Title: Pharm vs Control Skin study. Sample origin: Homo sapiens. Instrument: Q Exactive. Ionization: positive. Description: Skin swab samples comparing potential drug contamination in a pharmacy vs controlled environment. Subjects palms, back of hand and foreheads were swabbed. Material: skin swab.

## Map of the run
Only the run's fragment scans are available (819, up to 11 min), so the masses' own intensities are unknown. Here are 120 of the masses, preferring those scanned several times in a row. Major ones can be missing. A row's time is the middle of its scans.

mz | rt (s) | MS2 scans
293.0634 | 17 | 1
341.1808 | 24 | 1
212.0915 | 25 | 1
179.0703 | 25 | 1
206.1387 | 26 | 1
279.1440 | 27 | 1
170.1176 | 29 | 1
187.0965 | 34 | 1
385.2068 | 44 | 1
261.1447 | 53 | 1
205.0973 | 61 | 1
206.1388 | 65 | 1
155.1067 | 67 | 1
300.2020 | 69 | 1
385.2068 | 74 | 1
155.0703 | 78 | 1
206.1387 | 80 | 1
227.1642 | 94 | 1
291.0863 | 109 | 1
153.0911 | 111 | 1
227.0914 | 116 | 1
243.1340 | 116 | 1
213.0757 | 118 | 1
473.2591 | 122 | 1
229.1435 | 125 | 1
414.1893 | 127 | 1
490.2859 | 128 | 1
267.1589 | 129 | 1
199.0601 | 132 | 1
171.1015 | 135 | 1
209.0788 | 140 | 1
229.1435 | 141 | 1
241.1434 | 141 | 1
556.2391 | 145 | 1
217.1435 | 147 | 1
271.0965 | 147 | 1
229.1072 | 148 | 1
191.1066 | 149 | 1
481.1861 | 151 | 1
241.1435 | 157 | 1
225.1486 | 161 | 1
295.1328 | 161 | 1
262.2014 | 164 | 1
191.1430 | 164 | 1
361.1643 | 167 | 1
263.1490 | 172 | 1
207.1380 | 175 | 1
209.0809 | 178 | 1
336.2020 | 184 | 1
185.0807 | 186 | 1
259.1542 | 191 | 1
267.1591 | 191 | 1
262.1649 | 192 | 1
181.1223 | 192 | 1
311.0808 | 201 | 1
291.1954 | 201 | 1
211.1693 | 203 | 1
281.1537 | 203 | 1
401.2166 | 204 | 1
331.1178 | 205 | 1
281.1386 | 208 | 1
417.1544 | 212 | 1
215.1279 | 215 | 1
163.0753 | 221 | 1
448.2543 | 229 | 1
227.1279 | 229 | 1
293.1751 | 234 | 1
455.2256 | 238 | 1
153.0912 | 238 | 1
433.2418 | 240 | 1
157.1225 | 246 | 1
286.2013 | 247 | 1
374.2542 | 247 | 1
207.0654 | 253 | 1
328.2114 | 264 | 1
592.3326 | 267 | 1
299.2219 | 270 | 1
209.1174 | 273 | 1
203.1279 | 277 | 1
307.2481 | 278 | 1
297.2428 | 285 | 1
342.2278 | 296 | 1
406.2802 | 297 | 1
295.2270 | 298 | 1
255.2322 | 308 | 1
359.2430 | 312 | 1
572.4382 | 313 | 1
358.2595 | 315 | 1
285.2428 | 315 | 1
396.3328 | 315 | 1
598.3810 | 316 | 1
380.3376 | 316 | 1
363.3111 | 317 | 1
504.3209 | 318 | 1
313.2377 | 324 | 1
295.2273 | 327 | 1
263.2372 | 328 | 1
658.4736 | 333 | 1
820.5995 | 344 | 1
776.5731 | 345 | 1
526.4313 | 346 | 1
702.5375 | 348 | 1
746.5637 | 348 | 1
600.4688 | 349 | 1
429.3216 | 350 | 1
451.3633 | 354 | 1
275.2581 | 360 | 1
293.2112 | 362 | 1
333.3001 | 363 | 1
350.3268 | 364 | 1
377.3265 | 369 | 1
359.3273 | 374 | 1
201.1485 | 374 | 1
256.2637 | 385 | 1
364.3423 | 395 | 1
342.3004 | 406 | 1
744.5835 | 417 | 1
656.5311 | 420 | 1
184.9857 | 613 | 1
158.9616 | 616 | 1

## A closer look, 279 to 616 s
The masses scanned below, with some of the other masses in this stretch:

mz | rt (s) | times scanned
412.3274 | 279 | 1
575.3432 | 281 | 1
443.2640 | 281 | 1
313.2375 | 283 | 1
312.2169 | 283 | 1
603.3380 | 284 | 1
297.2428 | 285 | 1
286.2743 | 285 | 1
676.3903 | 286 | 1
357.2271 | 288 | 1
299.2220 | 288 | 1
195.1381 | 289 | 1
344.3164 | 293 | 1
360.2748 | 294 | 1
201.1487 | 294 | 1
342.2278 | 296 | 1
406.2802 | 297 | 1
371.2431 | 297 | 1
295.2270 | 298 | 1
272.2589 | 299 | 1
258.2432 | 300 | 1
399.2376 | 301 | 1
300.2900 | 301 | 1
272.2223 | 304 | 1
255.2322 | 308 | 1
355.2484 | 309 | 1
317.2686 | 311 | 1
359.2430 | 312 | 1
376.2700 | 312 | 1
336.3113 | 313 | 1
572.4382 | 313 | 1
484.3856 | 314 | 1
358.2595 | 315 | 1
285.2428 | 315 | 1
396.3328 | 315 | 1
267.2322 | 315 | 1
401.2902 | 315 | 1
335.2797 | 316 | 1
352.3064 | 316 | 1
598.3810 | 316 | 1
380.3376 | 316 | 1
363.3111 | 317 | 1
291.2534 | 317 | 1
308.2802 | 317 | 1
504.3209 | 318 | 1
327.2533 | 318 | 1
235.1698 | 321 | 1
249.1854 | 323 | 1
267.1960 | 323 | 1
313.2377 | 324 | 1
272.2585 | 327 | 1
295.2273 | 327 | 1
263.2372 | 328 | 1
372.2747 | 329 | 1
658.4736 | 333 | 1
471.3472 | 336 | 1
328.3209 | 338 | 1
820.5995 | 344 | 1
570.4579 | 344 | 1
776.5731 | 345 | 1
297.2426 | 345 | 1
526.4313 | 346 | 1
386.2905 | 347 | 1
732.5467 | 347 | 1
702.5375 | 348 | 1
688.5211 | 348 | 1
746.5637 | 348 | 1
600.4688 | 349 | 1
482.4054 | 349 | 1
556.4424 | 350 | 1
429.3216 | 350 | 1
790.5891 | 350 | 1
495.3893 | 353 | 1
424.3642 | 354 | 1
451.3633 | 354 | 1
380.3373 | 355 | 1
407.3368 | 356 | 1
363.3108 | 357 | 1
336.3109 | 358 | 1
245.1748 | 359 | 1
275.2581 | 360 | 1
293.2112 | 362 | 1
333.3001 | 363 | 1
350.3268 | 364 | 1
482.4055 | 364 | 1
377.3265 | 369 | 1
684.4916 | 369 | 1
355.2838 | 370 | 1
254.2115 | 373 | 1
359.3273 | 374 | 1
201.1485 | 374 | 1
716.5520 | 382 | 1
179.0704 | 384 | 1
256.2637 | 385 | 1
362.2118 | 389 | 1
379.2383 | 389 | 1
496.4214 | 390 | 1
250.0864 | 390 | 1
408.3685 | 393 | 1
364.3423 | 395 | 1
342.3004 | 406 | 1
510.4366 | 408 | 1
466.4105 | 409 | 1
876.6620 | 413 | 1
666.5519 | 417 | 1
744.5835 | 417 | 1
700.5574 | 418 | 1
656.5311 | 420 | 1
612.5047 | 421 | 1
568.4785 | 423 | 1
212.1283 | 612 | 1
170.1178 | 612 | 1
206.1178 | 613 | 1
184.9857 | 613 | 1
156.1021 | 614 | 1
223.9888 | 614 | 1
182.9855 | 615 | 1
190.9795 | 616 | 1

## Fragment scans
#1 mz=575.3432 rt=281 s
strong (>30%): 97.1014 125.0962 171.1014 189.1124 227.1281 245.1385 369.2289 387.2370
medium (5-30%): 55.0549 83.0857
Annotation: Ion formula probably C29H51O11+.
Fragment ions: 55.0549 = C4H7+; 83.0857 = C6H11+; 97.1014 = C7H13+; 125.0962 = C8H13O+; 171.1014 = C9H15O3+; 189.1124 = C9H17O4+; 227.1281 = C12H19O4+; 245.1385 = C12H21O5+; 387.2370 = C20H35O7+

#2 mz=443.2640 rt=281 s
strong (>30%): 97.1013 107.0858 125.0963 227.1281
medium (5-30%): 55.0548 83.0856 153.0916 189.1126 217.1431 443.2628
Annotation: Ion formula probably C23H39O8+.
Fragment ions: 55.0548 = C4H7+; 83.0856 = C6H11+; 97.1013 = C7H13+; 107.0858 = C8H11+; 125.0963 = C8H13O+; 153.0916 = C9H13O2+; 189.1126 = C9H17O4+; 217.1431 = C11H21O4+; 227.1281 = C12H19O4+; 443.2628 = C23H39O8+ (precursor)

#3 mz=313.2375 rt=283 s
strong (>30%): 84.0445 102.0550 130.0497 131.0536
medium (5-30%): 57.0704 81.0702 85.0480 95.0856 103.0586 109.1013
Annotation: Ion formula probably C18H33O4+. Another ion of the same compound would help confirm this. Some main peaks are unassigned, so the spectrum may be mixed.

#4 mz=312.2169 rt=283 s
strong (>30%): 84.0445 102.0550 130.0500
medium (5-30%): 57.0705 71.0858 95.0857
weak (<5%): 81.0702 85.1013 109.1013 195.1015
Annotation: Likely glutamate dodecanoic acid, CCCCCCCCCCCC(=O)NC(CCC(=O)O)C(=O)O or a close isomer (C17H31NO5, [M+H-H2O]+). Likely class: Carboxylic acids and derivatives.
Fragment ions: 57.0705 = C4H9+; 71.0858 = C5H11+; 84.0445 = C4H6NO+; 85.1013 = C6H13+; 95.0857 = C7H11+; 102.0550 = C4H8NO2+; 109.1013 = C8H13+; 130.0500 = C5H8NO3+; 195.1015 = C11H15O3+

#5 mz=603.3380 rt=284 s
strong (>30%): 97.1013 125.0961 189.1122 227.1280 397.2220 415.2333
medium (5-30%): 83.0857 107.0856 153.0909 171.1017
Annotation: Ion formula probably C30H51O12+.
Fragment ions: 83.0857 = C6H11+; 97.1013 = C7H13+; 107.0856 = C8H11+; 125.0961 = C8H13O+; 153.0909 = C9H13O2+; 171.1017 = C9H15O3+; 189.1122 = C9H17O4+; 227.1280 = C12H19O4+; 397.2220 = C21H33O7+; 415.2333 = C21H35O8+

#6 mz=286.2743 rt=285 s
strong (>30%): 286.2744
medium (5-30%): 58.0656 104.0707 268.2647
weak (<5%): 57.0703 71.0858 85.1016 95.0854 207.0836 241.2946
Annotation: Ion formula C17H36NO2+; adduct and structure open.
Candidates for C17H35NO2 [M+H]+, with the chance of each: 12% CCCCCCCCCCCCCNC(C)(C)C(=O)O; 7% carboxymethyl-dimethyl-tridecylazanium, CCCCCCCCCCCCC[N+](C)(C)CC(=O)[O-]; 81% something else
Fragment ions: 57.0703 = C4H9+; 58.0656 = C3H8N+; 71.0858 = C5H11+; 85.1016 = C6H13+; 95.0854 = C7H11+; 104.0707 = C4H10NO2+; 268.2647 = C17H34NO+ loss of H2O; 286.2744 = C17H36NO2+ (precursor)

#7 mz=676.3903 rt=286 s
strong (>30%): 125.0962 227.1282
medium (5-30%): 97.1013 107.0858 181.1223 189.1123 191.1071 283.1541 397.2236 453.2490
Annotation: Ion formula probably C33H58NO13+.
Fragment ions: 97.1013 = C7H13+; 107.0858 = C8H11+; 125.0962 = C8H13O+; 181.1223 = C11H17O2+; 189.1123 = C9H17O4+; 191.1071 = C12H15O2+; 227.1282 = C12H19O4+; 283.1541 = C15H23O5+; 397.2236 = C21H33O7+; 453.2490 = C24H37O8+

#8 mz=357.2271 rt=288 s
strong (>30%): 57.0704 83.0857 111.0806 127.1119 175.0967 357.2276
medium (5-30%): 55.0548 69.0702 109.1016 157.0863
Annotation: Ion formula probably C19H33O6+.
Fragment ions: 55.0548 = C4H7+; 57.0704 = C4H9+; 69.0702 = C5H9+; 83.0857 = C6H11+; 109.1016 = C8H13+; 111.0806 = C7H11O+; 127.1119 = C8H15O+; 157.0863 = C8H13O3+; 175.0967 = C8H15O4+; 357.2276 = C19H33O6+ (precursor)

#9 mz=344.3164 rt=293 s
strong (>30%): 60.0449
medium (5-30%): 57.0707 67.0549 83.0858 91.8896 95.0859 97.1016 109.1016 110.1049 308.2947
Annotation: A weak lead: Cer 20:0;O2, C20H41NO3, [M+H]+.
Fragment ions: 57.0707 = C4H9+; 60.0449 = C2H6NO+; 67.0549 = C5H7+; 83.0858 = C6H11+; 95.0859 = C7H11+; 97.1016 = C7H13+; 109.1016 = C8H13+; 308.2947 = C20H38NO+ loss of 2 H2O

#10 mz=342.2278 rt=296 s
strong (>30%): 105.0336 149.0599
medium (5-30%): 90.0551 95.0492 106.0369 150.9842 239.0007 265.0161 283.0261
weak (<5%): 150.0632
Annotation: Likely formula C18H28O5 ([M+NH4]+, ion C18H32NO5+). Likely class: Benzene and substituted derivatives.
Candidates for C18H28O5 [M+NH4]+, with the chance of each: 15% 2-[2-(2-pentoxyethoxy)ethoxy]ethyl benzoate, CCCCCOCCOCCOCCOC(=O)c1ccccc1; 12% 2-[2-[2-(2-methylbutoxy)ethoxy]ethoxy]ethyl benzoate, CCC(C)COCCOCCOCCOC(=O)c1ccccc1; 73% something else
Fragment ions: 95.0492 = C6H7O+; 105.0336 = C7H5O+; 149.0599 = C9H9O2+

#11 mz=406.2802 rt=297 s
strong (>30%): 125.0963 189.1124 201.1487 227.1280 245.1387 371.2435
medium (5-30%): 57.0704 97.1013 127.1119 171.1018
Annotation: Ion formula probably C20H40NO7+.
Fragment ions: 57.0704 = C4H9+; 97.1013 = C7H13+; 125.0963 = C8H13O+; 127.1119 = C8H15O+; 171.1018 = C9H15O3+; 189.1124 = C9H17O4+; 201.1487 = C11H21O3+; 245.1387 = C12H21O5+; 371.2435 = C20H35O6+ loss of H2O + NH3

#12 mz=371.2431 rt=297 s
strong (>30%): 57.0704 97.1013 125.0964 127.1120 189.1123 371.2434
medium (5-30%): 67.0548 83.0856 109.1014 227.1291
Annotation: Ion formula probably C20H35O6+.
Fragment ions: 57.0704 = C4H9+; 67.0548 = C5H7+; 83.0856 = C6H11+; 97.1013 = C7H13+; 109.1014 = C8H13+; 125.0964 = C8H13O+; 127.1120 = C8H15O+; 189.1123 = C9H17O4+; 371.2434 = C20H35O6+ (precursor)

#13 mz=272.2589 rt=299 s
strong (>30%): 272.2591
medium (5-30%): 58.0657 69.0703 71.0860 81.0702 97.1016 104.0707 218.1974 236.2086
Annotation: Ion formula C16H34NO2+; adduct and structure open.
Fragment ions: 69.0703 = C5H9+; 71.0860 = C5H11+; 81.0702 = C6H9+; 97.1016 = C7H13+; 272.2591 = C16H34NO2+ (precursor)

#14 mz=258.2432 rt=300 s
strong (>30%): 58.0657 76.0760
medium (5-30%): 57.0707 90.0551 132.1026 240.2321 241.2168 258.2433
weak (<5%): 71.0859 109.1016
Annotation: Likely formula C15H31NO2 ([M+H]+, ion C15H32NO2+).
Fragment ions: 57.0707 = C4H9+; 58.0657 = C3H8N+; 71.0859 = C5H11+; 76.0760 = C3H10NO+; 90.0551 = C3H8NO2+; 109.1016 = C8H13+; 132.1026 = C6H14NO2+; 240.2321 = C15H30NO+ loss of H2O; 241.2168 = C15H29O2+ loss of NH3; 258.2433 = C15H32NO2+ (precursor)

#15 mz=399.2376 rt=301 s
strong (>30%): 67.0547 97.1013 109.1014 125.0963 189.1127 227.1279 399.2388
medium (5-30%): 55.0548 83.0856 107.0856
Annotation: Likely formula C21H34O7 ([M+H]+, ion C21H35O7+).
Fragment ions: 55.0548 = C4H7+; 67.0547 = C5H7+; 83.0856 = C6H11+; 97.1013 = C7H13+; 107.0856 = C8H11+; 109.1014 = C8H13+; 125.0963 = C8H13O+; 189.1127 = C9H17O4+; 227.1279 = C12H19O4+; 399.2388 = C21H35O7+ (precursor)

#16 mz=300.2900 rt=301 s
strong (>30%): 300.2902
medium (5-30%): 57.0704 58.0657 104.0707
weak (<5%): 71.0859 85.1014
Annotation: Ion formula C18H38NO2+; adduct and structure open.
Candidates, with the chance of each: 6% laurcetium, CCCCCCCCCCCC[N+](C)(C)CC(=O)OCC as [M]+; 4% carboxymethyl-dimethyl-tetradecylazanium, CCCCCCCCCCCCCC[N+](C)(C)CC(=O)O as [M+H]+; 90% something else
Fragment ions: 57.0704 = C4H9+; 58.0657 = C3H8N+; 71.0859 = C5H11+; 85.1014 = C6H13+; 104.0707 = C4H10NO2+; 300.2902 = C18H38NO2+ (precursor)

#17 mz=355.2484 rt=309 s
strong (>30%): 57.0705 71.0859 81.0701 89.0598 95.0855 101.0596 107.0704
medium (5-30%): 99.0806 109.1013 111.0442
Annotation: Likely formula C20H34O5 ([M+H]+, ion C20H35O5+).
Fragment ions: 57.0705 = C4H9+; 71.0859 = C5H11+; 81.0701 = C6H9+; 95.0855 = C7H11+; 99.0806 = C6H11O+; 101.0596 = C5H9O2+; 107.0704 = C4H11O3+; 109.1013 = C8H13+; 111.0442 = C6H7O2+

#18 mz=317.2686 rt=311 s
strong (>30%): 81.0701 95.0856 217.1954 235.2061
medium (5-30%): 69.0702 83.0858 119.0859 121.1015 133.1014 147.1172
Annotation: Likely formula C18H36O4 ([M+H]+, ion C18H37O4+).
Fragment ions: 69.0702 = C5H9+; 81.0701 = C6H9+; 83.0858 = C6H11+; 95.0856 = C7H11+; 119.0859 = C9H11+; 121.1015 = C9H13+; 133.1014 = C10H13+; 147.1172 = C11H15+; 217.1954 = C16H25+; 235.2061 = C16H27O+

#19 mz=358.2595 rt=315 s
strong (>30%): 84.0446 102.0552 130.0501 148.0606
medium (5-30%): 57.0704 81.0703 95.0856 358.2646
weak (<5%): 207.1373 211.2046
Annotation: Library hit: C(CCC(=O)O)(NC(=O)CCCCCCCCCCCCC)C(=O)O; C19H35NO5; [M+H]+. The spectrum does not place double bonds or branches.
Fragment ions: 81.0703 = C6H9+; 84.0446 = C4H6NO+; 95.0856 = C7H11+; 102.0552 = C4H8NO2+; 130.0501 = C5H8NO3+; 148.0606 = C5H10NO4+

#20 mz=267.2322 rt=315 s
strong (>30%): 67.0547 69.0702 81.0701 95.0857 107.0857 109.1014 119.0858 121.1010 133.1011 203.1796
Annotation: Ion formula C17H31O2+; adduct and structure open.
Fragment ions: 67.0547 = C5H7+; 69.0702 = C5H9+; 81.0701 = C6H9+; 95.0857 = C7H11+; 107.0857 = C8H11+; 109.1014 = C8H13+; 119.0858 = C9H11+; 121.1010 = C9H13+; 133.1011 = C10H13+; 203.1796 = C15H23+

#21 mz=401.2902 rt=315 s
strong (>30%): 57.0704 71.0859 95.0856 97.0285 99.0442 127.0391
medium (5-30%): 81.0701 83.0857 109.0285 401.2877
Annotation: Ion formula C22H41O6+; adduct and structure open.
Fragment ions: 57.0704 = C4H9+; 71.0859 = C5H11+; 81.0701 = C6H9+; 83.0857 = C6H11+; 95.0856 = C7H11+; 97.0285 = C5H5O2+; 99.0442 = C5H7O2+; 109.0285 = C6H5O2+; 127.0391 = C6H7O3+; 401.2877 = C22H41O6+ (precursor)

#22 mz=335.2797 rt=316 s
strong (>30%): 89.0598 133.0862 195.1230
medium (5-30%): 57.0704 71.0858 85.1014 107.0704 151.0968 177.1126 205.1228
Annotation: Tentatively 2-[2-[2-(2-decoxyethoxy)ethoxy]ethoxy]ethanol, CCCCCCCCCCOCCOCCOCCOCCO or a related isomer (C18H38O5, [M+H]+). Likely class: Organooxygen compounds.
Fragment ions: 57.0704 = C4H9+; 71.0858 = C5H11+; 85.1014 = C6H13+; 107.0704 = C4H11O3+; 151.0968 = C6H15O4+; 195.1230 = C8H19O5+

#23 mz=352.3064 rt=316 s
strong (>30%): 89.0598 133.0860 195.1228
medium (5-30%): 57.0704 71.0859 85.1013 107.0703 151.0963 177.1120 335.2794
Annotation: Elutes with scan 22, and together they fit one molecule, C18H38O5, as [M+H]+ there and [M+NH4]+ here. So this ion is probably C18H42NO5+.
Candidates for C18H38O5 [M+NH4]+, with the chance of each: 37% 2-[2-[2-(2-decoxyethoxy)ethoxy]ethoxy]ethanol, CCCCCCCCCCOCCOCCOCCOCCO; 5% 2-[2-[2-[2-(8-methylnonoxy)ethoxy]ethoxy]ethoxy]ethanol, CC(C)CCCCCCCOCCOCCOCCOCCO; 58% something else
Fragment ions: 57.0704 = C4H9+; 71.0859 = C5H11+; 85.1013 = C6H13+; 107.0703 = C4H11O3+; 151.0963 = C6H15O4+; 195.1228 = C8H19O5+; 335.2794 = C18H39O5+ loss of NH3

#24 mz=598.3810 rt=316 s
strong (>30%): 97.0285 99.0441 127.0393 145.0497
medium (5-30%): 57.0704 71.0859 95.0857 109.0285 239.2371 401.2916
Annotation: Ion formula C28H56NO12+; adduct and structure open.
Fragment ions: 57.0704 = C4H9+; 71.0859 = C5H11+; 95.0857 = C7H11+; 97.0285 = C5H5O2+; 99.0441 = C5H7O2+; 109.0285 = C6H5O2+; 127.0393 = C6H7O3+; 145.0497 = C6H9O4+; 239.2371 = C16H31O+; 401.2916 = C25H39NO3+•

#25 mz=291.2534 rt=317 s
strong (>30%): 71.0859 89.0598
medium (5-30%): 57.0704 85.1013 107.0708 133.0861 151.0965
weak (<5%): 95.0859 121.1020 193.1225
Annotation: Tentatively 2-[2-(2-decoxyethoxy)ethoxy]ethanol, CCCCCCCCCCOCCOCCOCCO or a related isomer (C16H34O4, [M+H]+). Likely class: Organooxygen compounds.
Fragment ions: 57.0704 = C4H9+; 71.0859 = C5H11+; 85.1013 = C6H13+; 107.0708 = C4H11O3+; 151.0965 = C6H15O4+

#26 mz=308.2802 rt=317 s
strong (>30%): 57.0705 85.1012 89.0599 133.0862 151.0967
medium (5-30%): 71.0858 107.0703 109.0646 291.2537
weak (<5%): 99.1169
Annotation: Appears at about the same time as scan 25, and the two masses fit one molecule, C16H34O4, as [M+H]+ there and [M+NH4]+ here. So this ion is probably C16H38NO4+.
Candidates for C16H34O4 [M+NH4]+, with the chance of each: 49% 2-[2-(2-decoxyethoxy)ethoxy]ethanol, CCCCCCCCCCOCCOCCOCCO; 14% 2-[2-[2-(8-methylnonoxy)ethoxy]ethoxy]ethanol, CC(C)CCCCCCCOCCOCCOCCO; 6% 2-[2-[2-(3-methylnonoxy)ethoxy]ethoxy]ethanol, CCCCCCC(C)CCOCCOCCOCCO; 4% 2-[2-[2-(7-methylnonoxy)ethoxy]ethoxy]ethanol, CCC(C)CCCCCCOCCOCCOCCO; 27% something else
Fragment ions: 57.0705 = C4H9+; 71.0858 = C5H11+; 85.1012 = C6H13+; 107.0703 = C4H11O3+; 109.0646 = C7H9O+; 151.0967 = C6H15O4+; 291.2537 = C16H35O4+ loss of NH3

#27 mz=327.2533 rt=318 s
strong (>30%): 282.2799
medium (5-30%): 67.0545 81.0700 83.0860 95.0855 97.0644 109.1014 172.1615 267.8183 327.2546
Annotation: Ion formula probably C19H35O4+.

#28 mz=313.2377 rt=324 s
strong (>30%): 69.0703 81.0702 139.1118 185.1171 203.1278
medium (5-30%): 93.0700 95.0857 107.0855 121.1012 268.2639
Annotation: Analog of Dibutyl sebacate (CCCCOC(=O)CCCCCCCCC(=O)OCCCC); mass difference -2.0157, -H2. Formula C18H32O4, [M+H]+. The link is tentative.
Fragment ions: 69.0703 = C5H9+; 81.0702 = C6H9+; 93.0700 = C7H9+; 95.0857 = C7H11+; 107.0855 = C8H11+; 121.1012 = C9H13+; 139.1118 = C9H15O+; 185.1171 = C10H17O3+; 203.1278 = C10H19O4+

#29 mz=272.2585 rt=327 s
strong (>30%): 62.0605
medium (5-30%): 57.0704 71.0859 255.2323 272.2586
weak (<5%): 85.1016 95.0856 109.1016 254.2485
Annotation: [M+H]+ of Myristoyl Ethanolamide (C16H33NO2); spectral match. CCCCCCCCCCCCCC(=O)NCCO In shorthand, NAE 14:0. Chain isomers are possible.
Fragment ions: 57.0704 = C4H9+; 62.0605 = C2H8NO+; 71.0859 = C5H11+; 85.1016 = C6H13+; 95.0856 = C7H11+; 254.2485 = C16H32NO+ loss of H2O; 272.2586 = C16H34NO2+ (precursor)

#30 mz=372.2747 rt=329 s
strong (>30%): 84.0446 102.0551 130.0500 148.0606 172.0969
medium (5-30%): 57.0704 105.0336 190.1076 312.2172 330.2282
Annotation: Likely formula C20H37NO5 ([M+H]+, ion C20H38NO5+). Likely class: Carboxylic acids and derivatives.
Candidates for C20H37NO5 [M+H]+, with the chance of each: 10% 2-(pentadecanoylamino)pentanedioic acid, CCCCCCCCCCCCCCC(=O)NC(CCC(=O)O)C(=O)O (in silico); 90% something else
Fragment ions: 57.0704 = C4H9+; 84.0446 = C4H6NO+; 102.0551 = C4H8NO2+; 105.0336 = C7H5O+; 130.0500 = C5H8NO3+; 148.0606 = C5H10NO4+; 172.0969 = C8H14NO3+; 190.1076 = C8H16NO4+; 312.2172 = C17H30NO4+ loss of C3H8O; 330.2282 = C17H32NO5+ loss of C3H6

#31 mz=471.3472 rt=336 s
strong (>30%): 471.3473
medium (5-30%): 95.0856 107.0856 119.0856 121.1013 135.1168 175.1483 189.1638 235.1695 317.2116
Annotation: C30H46O4, seen as [M+H]+. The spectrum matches enoxolone, C12(C)CCC3(C)CCC(C)(C(=O)O)CC3C1=CC(=O)C1C3(C)CCC(O)C(C)(C)C3CCC12C (MSI level 2). Could also be CC1(C(=O)O)CCC2(C)CCC3(C)C(=C2C1)CC(=O)C1C2(C)CCC(O)C(C)(C)C2CCC13C.
Fragment ions: 95.0856 = C7H11+; 107.0856 = C8H11+; 119.0856 = C9H11+; 121.1013 = C9H13+; 135.1168 = C10H15+; 175.1483 = C13H19+; 189.1638 = C14H21+; 235.1695 = C15H23O2+; 317.2116 = C20H29O3+; 471.3473 = C30H47O4+ (precursor)

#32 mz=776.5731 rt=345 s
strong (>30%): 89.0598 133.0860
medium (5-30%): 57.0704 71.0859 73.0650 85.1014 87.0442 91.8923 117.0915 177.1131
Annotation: Likely formula C38H78O14 ([M+NH4]+, ion C38H82NO14+). Likely class: Organooxygen compounds.
Candidates for C38H78O14 [M+NH4]+, with the chance of each: 47% CCCCCCCCCCCCOCCOCCOCCOCCOCCOCCOCCOCCOCCOCCOCCOCCOCCO; 53% something else
Fragment ions: 57.0704 = C4H9+; 71.0859 = C5H11+; 73.0650 = C4H9O+; 85.1014 = C6H13+; 87.0442 = C4H7O2+; 89.0598 = C4H9O2+; 117.0915 = C6H13O2+; 133.0860 = C6H13O3+; 177.1131 = C8H17O4+

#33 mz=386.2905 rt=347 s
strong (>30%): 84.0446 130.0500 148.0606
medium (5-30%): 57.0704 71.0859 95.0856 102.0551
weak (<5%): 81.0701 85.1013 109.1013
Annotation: [M+H]+ of C21H39NO5; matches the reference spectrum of CCCCCCCCCCCCCCCC(=O)NC(CCC(=O)O)C(=O)O. Branching and double-bond position are not determined by this spectrum.
Fragment ions: 81.0701 = C6H9+; 84.0446 = C4H6NO+; 85.1013 = C6H13+; 95.0856 = C7H11+; 102.0551 = C4H8NO2+; 109.1013 = C8H13+; 130.0500 = C5H8NO3+; 148.0606 = C5H10NO4+

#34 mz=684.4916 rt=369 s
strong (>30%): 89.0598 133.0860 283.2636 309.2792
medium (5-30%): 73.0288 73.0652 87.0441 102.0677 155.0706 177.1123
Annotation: Fragments with one fitting formula: 155.0706 C8H11O3+, 133.0860 C6H13O3+, 89.0598 C4H9O2+, 87.0441 C4H7O2+, 73.0652 C4H9O+, 73.0288 C3H5O2+. Commonly read as 133.0860 (polyethylene glycol unit), 89.0598 (polyethylene glycol unit), though other structures fit.

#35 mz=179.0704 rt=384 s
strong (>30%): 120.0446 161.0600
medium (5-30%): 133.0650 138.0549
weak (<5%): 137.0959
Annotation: Ion formula C10H11O3+; adduct and structure open. Some main peaks are unassigned, so the spectrum may be mixed.

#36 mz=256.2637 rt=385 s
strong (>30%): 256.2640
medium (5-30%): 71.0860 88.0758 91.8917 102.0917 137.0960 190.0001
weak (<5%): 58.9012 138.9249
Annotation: Likely formula C16H33NO ([M+H]+, ion C16H34NO+).

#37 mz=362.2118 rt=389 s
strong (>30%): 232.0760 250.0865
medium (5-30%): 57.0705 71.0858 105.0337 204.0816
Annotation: Neutral formula C24H27NO2 ([M+H]+); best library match Octocrylene, SMILES c1ccccc1C(=C(C#N)C(=O)OCC(CC)CCCC)c1ccccc1. A positional isomer or stereoisomer could give the same spectrum.
Fragment ions: 57.0705 = C4H9+ from *CCCC; 71.0858 = C5H11+; 105.0337 = C7H5O+; 204.0816 = C15H10N+ from *C(C#N)=C(c1ccccc1)c1ccccc1; 232.0760 = C16H10NO+ from *C(=O)C(C#N)=C(c1ccccc1)c1ccccc1; 250.0865 = C16H12NO2+ from *OC(=O)C(C#N)=C(c1ccccc1)c1ccccc1

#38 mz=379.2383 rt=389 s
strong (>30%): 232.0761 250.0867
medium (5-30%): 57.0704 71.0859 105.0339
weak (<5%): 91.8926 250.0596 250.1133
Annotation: Appears at about the same time as scan 37, and the two masses fit one molecule, C24H27NO2, as [M+H]+ there and [M+NH4]+ here. C24H27NO2, seen as [M+NH4]+; assigned to Octocrylene, CCCCC(CC)COC(=O)C(C#N)=C(c1ccccc1)c1ccccc1. Likely class: Benzene and substituted derivatives.
Candidates for C24H27NO2 [M+NH4]+, with the chance of each: 96% Octocrylene, CCCCC(CC)COC(=O)C(C#N)=C(c1ccccc1)c1ccccc1; 4% something else
Fragment ions: 57.0704 = C4H9+ from *CCCC; 71.0859 = C5H11+; 105.0339 = C7H5O+; 250.0867 = C16H12NO2+ from *OC(=O)C(C#N)=C(c1ccccc1)c1ccccc1

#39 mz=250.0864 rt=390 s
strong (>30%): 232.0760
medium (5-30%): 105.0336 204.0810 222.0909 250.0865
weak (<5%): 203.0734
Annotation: Ion formula C16H12NO2+; adduct and structure open.
Fragment ions: 105.0336 = C7H5O+; 204.0810 = C15H10N+ loss of CH2O2; 222.0909 = C15H12NO+ loss of CO; 232.0760 = C16H10NO+ loss of H2O; 250.0865 = C16H12NO2+ (precursor)

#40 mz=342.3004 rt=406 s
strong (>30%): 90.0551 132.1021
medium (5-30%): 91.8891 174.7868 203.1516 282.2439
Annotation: Likely formula C20H39NO3 ([M+H]+, ion C20H40NO3+). Likely class: Carboxylic acids and derivatives.
Fragment ions: 90.0551 = C3H8NO2+; 132.1021 = C6H14NO2+; 282.2439 = C17H32NO2+ loss of C3H8O

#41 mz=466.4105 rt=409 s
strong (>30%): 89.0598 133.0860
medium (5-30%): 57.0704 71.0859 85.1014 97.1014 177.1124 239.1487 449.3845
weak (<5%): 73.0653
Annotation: Likely formula C25H52O6 ([M+NH4]+, ion C25H56NO6+). Likely class: Organooxygen compounds.
Fragment ions: 57.0704 = C4H9+; 71.0859 = C5H11+; 73.0653 = C4H9O+; 85.1014 = C6H13+; 97.1014 = C7H13+; 239.1487 = C10H23O6+; 449.3845 = C25H53O6+ loss of NH3

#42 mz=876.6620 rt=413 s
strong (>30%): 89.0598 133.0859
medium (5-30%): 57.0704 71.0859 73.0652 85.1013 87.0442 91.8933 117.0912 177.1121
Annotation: Tentatively CCCCCCCCCCCCCCCCOCCOCCOCCOCCOCCOCCOCCOCCOCCOCCOCCOCCOCCOCCO or a related isomer (C44H90O15, [M+NH4]+). Likely class: Organooxygen compounds.
Fragment ions: 57.0704 = C4H9+; 71.0859 = C5H11+; 73.0652 = C4H9O+; 85.1013 = C6H13+; 87.0442 = C4H7O2+; 89.0598 = C4H9O2+; 117.0912 = C6H13O2+; 133.0859 = C6H13O3+; 177.1121 = C8H17O4+

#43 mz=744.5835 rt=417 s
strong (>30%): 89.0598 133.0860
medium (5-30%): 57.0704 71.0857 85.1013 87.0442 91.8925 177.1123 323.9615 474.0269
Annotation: Likely formula C38H78O12 ([M+NH4]+, ion C38H82NO12+). Likely class: Organooxygen compounds.
Candidates for C38H78O12 [M+NH4]+, with the chance of each: 44% CCCCCCCCCCCCCCCCOCCOCCOCCOCCOCCOCCOCCOCCOCCOCCOCCO; 56% something else
Fragment ions: 57.0704 = C4H9+; 71.0857 = C5H11+; 85.1013 = C6H13+; 87.0442 = C4H7O2+; 89.0598 = C4H9O2+; 133.0860 = C6H13O3+; 177.1123 = C8H17O4+

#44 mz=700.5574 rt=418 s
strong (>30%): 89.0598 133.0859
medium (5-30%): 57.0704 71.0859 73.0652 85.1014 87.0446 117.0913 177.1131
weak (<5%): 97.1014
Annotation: Tentatively CCCCCCCCCCCCCCCCOCCOCCOCCOCCOCCOCCOCCOCCOCCOCCO or a related isomer (C36H74O11, [M+NH4]+). Likely class: Organooxygen compounds.
Fragment ions: 57.0704 = C4H9+; 71.0859 = C5H11+; 73.0652 = C4H9O+; 85.1014 = C6H13+; 87.0446 = C4H7O2+; 89.0598 = C4H9O2+; 97.1014 = C7H13+; 117.0913 = C6H13O2+; 133.0859 = C6H13O3+; 177.1131 = C8H17O4+

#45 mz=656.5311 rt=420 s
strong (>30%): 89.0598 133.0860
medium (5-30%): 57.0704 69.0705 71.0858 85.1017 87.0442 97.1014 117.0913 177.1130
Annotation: Likely CCCCCCCCCCCCCCCCOCCOCCOCCOCCOCCOCCOCCOCCOCCO or a close isomer (C34H70O10, [M+NH4]+). Likely class: Organooxygen compounds.
Fragment ions: 57.0704 = C4H9+; 69.0705 = C5H9+; 71.0858 = C5H11+; 85.1017 = C6H13+; 87.0442 = C4H7O2+; 97.1014 = C7H13+; 117.0913 = C6H13O2+

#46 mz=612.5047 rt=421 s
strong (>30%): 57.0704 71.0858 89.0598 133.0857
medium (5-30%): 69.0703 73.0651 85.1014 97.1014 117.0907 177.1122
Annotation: Tentatively CCCCCCCCCCCCOCCOCCOCCOCCOCCOCCOCCOCCOCCCC or a related isomer (C32H66O9, [M+NH4]+). Likely class: Organooxygen compounds.
Fragment ions: 57.0704 = C4H9+; 69.0703 = C5H9+; 71.0858 = C5H11+; 73.0651 = C4H9O+; 85.1014 = C6H13+; 97.1014 = C7H13+; 117.0907 = C6H13O2+

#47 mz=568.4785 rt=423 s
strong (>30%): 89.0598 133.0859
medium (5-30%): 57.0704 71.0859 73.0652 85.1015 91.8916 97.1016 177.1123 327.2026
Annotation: Tentatively CCCCCCCCCCCCCCCCOCCOCCOCCOCCOCCOCCOCCO or a related isomer (C30H62O8, [M+NH4]+). Likely class: Organooxygen compounds.
Fragment ions: 57.0704 = C4H9+; 71.0859 = C5H11+; 73.0652 = C4H9O+; 85.1015 = C6H13+; 97.1016 = C7H13+; 327.2026 = C14H31O8+

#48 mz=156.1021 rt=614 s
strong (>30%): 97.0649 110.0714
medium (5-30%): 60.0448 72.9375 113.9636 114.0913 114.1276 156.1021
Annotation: Ion formula C8H14NO2+; adduct and structure open.
Fragment ions: 60.0448 = C2H6NO+ loss of C6H8O; 97.0649 = C6H9O+ loss of C2H5NO; 114.0913 = C6H12NO+ loss of C2H2O; 156.1021 = C8H14NO2+ (precursor)

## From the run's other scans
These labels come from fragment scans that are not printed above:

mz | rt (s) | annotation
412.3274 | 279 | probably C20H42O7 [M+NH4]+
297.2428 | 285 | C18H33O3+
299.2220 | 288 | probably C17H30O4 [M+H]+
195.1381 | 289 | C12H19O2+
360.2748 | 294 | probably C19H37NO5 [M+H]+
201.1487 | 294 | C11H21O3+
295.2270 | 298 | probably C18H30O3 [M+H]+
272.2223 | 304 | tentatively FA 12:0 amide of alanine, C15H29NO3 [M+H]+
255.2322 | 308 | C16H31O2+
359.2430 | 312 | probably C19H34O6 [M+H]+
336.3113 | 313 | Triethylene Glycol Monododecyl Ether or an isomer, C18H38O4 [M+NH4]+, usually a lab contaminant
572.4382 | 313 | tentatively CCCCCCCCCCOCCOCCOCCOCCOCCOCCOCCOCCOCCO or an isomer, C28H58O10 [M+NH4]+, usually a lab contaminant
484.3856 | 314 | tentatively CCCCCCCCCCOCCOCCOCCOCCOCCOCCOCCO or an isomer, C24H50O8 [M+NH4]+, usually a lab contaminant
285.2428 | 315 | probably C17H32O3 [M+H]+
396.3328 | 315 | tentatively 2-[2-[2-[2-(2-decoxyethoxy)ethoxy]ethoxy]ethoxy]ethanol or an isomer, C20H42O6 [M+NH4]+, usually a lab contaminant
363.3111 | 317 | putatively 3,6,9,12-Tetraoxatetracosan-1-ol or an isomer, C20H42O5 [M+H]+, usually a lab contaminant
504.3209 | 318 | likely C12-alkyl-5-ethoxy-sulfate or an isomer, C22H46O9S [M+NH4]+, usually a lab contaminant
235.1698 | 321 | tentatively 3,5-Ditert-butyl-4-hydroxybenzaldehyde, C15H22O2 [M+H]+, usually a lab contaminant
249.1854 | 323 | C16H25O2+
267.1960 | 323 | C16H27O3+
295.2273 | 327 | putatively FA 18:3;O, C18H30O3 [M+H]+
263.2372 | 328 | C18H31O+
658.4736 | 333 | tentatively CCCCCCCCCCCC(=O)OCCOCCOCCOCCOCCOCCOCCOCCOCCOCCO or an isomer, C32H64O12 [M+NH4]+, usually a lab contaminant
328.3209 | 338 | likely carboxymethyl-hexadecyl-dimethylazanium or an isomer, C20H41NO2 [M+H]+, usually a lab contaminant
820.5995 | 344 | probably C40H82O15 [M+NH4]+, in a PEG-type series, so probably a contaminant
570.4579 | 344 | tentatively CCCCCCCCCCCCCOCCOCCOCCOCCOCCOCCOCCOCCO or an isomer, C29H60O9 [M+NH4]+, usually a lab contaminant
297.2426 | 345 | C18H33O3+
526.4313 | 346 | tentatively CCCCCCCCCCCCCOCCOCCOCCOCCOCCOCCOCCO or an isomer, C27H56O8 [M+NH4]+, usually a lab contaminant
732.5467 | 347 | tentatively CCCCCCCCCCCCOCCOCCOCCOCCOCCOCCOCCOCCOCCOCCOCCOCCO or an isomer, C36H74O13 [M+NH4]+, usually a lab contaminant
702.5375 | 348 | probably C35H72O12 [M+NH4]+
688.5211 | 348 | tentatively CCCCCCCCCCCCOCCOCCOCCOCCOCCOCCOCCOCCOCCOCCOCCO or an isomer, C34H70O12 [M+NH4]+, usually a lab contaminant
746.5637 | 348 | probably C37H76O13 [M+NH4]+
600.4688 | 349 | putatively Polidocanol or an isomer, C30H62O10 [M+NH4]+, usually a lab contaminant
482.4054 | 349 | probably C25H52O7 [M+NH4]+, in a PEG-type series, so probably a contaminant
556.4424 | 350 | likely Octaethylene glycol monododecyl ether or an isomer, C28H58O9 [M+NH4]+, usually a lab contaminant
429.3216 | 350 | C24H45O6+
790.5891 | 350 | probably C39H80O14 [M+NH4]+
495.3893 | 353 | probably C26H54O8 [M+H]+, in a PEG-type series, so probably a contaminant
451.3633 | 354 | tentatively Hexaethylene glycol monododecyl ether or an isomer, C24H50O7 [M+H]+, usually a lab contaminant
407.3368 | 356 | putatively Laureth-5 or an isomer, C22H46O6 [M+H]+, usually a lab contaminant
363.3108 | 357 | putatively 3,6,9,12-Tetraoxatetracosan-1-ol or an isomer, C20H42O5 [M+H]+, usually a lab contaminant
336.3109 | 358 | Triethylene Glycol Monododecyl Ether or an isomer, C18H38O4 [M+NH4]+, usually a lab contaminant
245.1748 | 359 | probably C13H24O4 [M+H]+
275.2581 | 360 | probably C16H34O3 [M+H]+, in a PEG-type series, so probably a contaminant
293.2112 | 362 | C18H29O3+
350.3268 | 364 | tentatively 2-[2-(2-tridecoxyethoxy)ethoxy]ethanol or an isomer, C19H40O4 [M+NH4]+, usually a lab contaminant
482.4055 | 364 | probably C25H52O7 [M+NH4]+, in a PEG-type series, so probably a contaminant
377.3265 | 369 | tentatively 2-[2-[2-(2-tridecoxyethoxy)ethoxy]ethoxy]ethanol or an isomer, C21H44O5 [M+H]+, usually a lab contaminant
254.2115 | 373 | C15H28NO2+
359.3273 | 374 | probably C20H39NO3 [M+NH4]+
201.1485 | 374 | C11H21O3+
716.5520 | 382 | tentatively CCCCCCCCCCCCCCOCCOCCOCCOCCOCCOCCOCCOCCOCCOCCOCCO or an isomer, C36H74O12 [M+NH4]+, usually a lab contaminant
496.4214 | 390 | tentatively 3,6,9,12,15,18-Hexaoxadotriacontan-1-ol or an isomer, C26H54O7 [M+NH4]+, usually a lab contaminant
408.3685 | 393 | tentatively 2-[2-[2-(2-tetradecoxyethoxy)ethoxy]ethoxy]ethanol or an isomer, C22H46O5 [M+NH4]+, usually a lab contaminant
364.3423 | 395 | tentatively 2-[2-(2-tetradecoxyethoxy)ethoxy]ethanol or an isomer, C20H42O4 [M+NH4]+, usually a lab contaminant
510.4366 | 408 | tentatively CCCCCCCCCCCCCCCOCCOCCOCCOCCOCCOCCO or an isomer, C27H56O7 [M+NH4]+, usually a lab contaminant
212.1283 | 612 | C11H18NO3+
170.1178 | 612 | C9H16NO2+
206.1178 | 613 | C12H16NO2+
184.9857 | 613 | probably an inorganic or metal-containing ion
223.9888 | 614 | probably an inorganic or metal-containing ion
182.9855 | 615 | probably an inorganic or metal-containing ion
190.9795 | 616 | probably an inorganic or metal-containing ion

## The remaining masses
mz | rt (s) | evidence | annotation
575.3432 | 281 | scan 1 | tentatively C29H51O11+
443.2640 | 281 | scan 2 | tentatively C23H39O8+
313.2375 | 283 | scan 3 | tentatively C18H33O4+ (the spectrum may be mixed)
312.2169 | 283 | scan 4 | likely glutamate dodecanoic acid or an isomer, C17H31NO5 [M+H-H2O]+
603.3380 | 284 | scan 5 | tentatively C30H51O12+
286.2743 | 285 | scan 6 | C17H36NO2+
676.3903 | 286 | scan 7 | tentatively C33H58NO13+
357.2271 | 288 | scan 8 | tentatively C19H33O6+
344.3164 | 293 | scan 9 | tentatively Cer 20:0;O2, C20H41NO3 [M+H]+
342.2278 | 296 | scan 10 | probably C18H28O5 [M+NH4]+
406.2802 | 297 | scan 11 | tentatively C20H40NO7+
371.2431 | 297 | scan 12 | tentatively C20H35O6+
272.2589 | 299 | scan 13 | C16H34NO2+
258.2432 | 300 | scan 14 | probably C15H31NO2 [M+H]+
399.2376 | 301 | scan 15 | probably C21H34O7 [M+H]+
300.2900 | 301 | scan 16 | C18H38NO2+
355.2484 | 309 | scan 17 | probably C20H34O5 [M+H]+
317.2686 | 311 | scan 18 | probably C18H36O4 [M+H]+
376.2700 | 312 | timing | probably [M+NH4]+ of the molecule that gives 359.2430 (C19H34O6)
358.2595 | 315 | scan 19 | putatively CCCCCCCCCCCCCC(=O)NC(CCC(=O)O)C(=O)O or an isomer, C19H35NO5 [M+H]+
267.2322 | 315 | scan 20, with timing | probably [M+H-H2O]+ of the molecule that gives 285.2428 (C17H32O3)
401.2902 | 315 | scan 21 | C22H41O6+
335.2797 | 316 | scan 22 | tentatively 2-[2-[2-(2-decoxyethoxy)ethoxy]ethoxy]ethanol or an isomer, C18H38O5 [M+H]+, usually a lab contaminant
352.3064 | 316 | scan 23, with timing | probably [M+NH4]+ of the molecule that gives 335.2797 (C18H38O5), usually a lab contaminant
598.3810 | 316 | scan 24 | C28H56NO12+
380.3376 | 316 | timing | probably [M+NH4]+ of the molecule that gives 363.3111 (putatively 3,6,9,12-Tetraoxatetracosan-1-ol or an isomer), usually a lab contaminant
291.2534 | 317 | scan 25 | tentatively 2-[2-(2-decoxyethoxy)ethoxy]ethanol or an isomer, C16H34O4 [M+H]+, usually a lab contaminant
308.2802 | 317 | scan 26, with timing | probably [M+NH4]+ of the molecule that gives 291.2534 (tentatively 2-[2-(2-decoxyethoxy)ethoxy]ethanol or an isomer), usually a lab contaminant
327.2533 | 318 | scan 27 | tentatively C19H35O4+
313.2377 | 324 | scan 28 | probably C18H32O4 [M+H]+
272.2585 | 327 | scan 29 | putatively Myristoyl Ethanolamide or an isomer, C16H33NO2 [M+H]+
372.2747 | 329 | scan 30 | probably C20H37NO5 [M+H]+
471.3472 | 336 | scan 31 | putatively enoxolone or an isomer, C30H46O4 [M+H]+
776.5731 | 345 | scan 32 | probably C38H78O14 [M+NH4]+, in a PEG-type series, so probably a contaminant
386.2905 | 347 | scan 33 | putatively CCCCCCCCCCCCCCCC(=O)NC(CCC(=O)O)C(=O)O or an isomer, C21H39NO5 [M+H]+
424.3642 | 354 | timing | probably [M+NH4]+ of the molecule that gives 407.3368 (putatively Laureth-5 or an isomer), usually a lab contaminant
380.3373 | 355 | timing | probably [M+NH4]+ of the molecule that gives 363.3108 (putatively 3,6,9,12-Tetraoxatetracosan-1-ol or an isomer), usually a lab contaminant
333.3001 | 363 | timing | probably [M+H]+ of the molecule that gives 350.3268 (tentatively 2-[2-(2-tridecoxyethoxy)ethoxy]ethanol or an isomer), usually a lab contaminant
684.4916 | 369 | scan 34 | no label
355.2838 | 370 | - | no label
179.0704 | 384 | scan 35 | probably C10H11O3+ (the spectrum may be mixed)
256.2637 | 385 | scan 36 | probably C16H33NO [M+H]+
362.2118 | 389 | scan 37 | putatively Octocrylene, C24H27NO2 [M+H]+, usually a lab contaminant
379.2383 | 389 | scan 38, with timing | probably [M+NH4]+ of the molecule that gives 362.2118 (putatively Octocrylene), usually a lab contaminant
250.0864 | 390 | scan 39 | C16H12NO2+
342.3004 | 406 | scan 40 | probably C20H39NO3 [M+H]+
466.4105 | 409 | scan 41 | probably C25H52O6 [M+NH4]+
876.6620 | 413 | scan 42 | tentatively CCCCCCCCCCCCCCCCOCCOCCOCCOCCOCCOCCOCCOCCOCCOCCOCCOCCOCCOCCO or an isomer, C44H90O15 [M+NH4]+, usually a lab contaminant
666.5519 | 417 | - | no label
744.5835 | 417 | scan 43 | probably C38H78O12 [M+NH4]+, in a PEG-type series, so probably a contaminant
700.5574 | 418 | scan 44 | tentatively CCCCCCCCCCCCCCCCOCCOCCOCCOCCOCCOCCOCCOCCOCCOCCO or an isomer, C36H74O11 [M+NH4]+, usually a lab contaminant
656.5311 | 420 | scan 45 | likely CCCCCCCCCCCCCCCCOCCOCCOCCOCCOCCOCCOCCOCCOCCO or an isomer, C34H70O10 [M+NH4]+, usually a lab contaminant
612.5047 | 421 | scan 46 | tentatively CCCCCCCCCCCCOCCOCCOCCOCCOCCOCCOCCOCCOCCCC or an isomer, C32H66O9 [M+NH4]+, usually a lab contaminant
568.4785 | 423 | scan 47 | tentatively CCCCCCCCCCCCCCCCOCCOCCOCCOCCOCCOCCOCCO or an isomer, C30H62O8 [M+NH4]+, usually a lab contaminant
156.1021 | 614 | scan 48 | C8H14NO2+

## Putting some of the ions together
- At 312 s, 2 masses probably come from one molecule, C19H34O6: 359.2430 [M+H]+ and 376.2700 [M+NH4]+.
- At 315 s, 2 masses probably come from one molecule, C17H32O3: 285.2428 [M+H]+ and 267.2322 [M+H-H2O]+.
- At 316 s, 2 masses probably come from one molecule, tentatively 2-[2-[2-(2-decoxyethoxy)ethoxy]ethoxy]ethanol or an isomer (C18H38O5), usually a lab contaminant: 335.2797 [M+H]+ and 352.3064 [M+NH4]+.
- At 317 s, 2 masses probably come from one molecule, putatively 3,6,9,12-Tetraoxatetracosan-1-ol or an isomer (C20H42O5), usually a lab contaminant: 363.3111 [M+H]+ and 380.3376 [M+NH4]+.
- At 317 s, 2 masses probably come from one molecule, tentatively 2-[2-(2-decoxyethoxy)ethoxy]ethanol or an isomer (C16H34O4), usually a lab contaminant: 291.2534 [M+H]+ and 308.2802 [M+NH4]+.
- At 356 s, 2 masses probably come from one molecule, putatively Laureth-5 or an isomer (C22H46O6), usually a lab contaminant: 407.3368 [M+H]+ and 424.3642 [M+NH4]+.
- At 357 s, 2 masses probably come from one molecule, putatively 3,6,9,12-Tetraoxatetracosan-1-ol or an isomer (C20H42O5), usually a lab contaminant: 363.3108 [M+H]+ and 380.3373 [M+NH4]+.
- At 364 s, 2 masses probably come from one molecule, tentatively 2-[2-(2-tridecoxyethoxy)ethoxy]ethanol or an isomer (C19H40O4), usually a lab contaminant: 350.3268 [M+NH4]+ and 333.3001 [M+H]+.
- At 389 s, 2 masses probably come from one molecule, putatively Octocrylene (C24H27NO2), usually a lab contaminant: 362.2118 [M+H]+ and 379.2383 [M+NH4]+.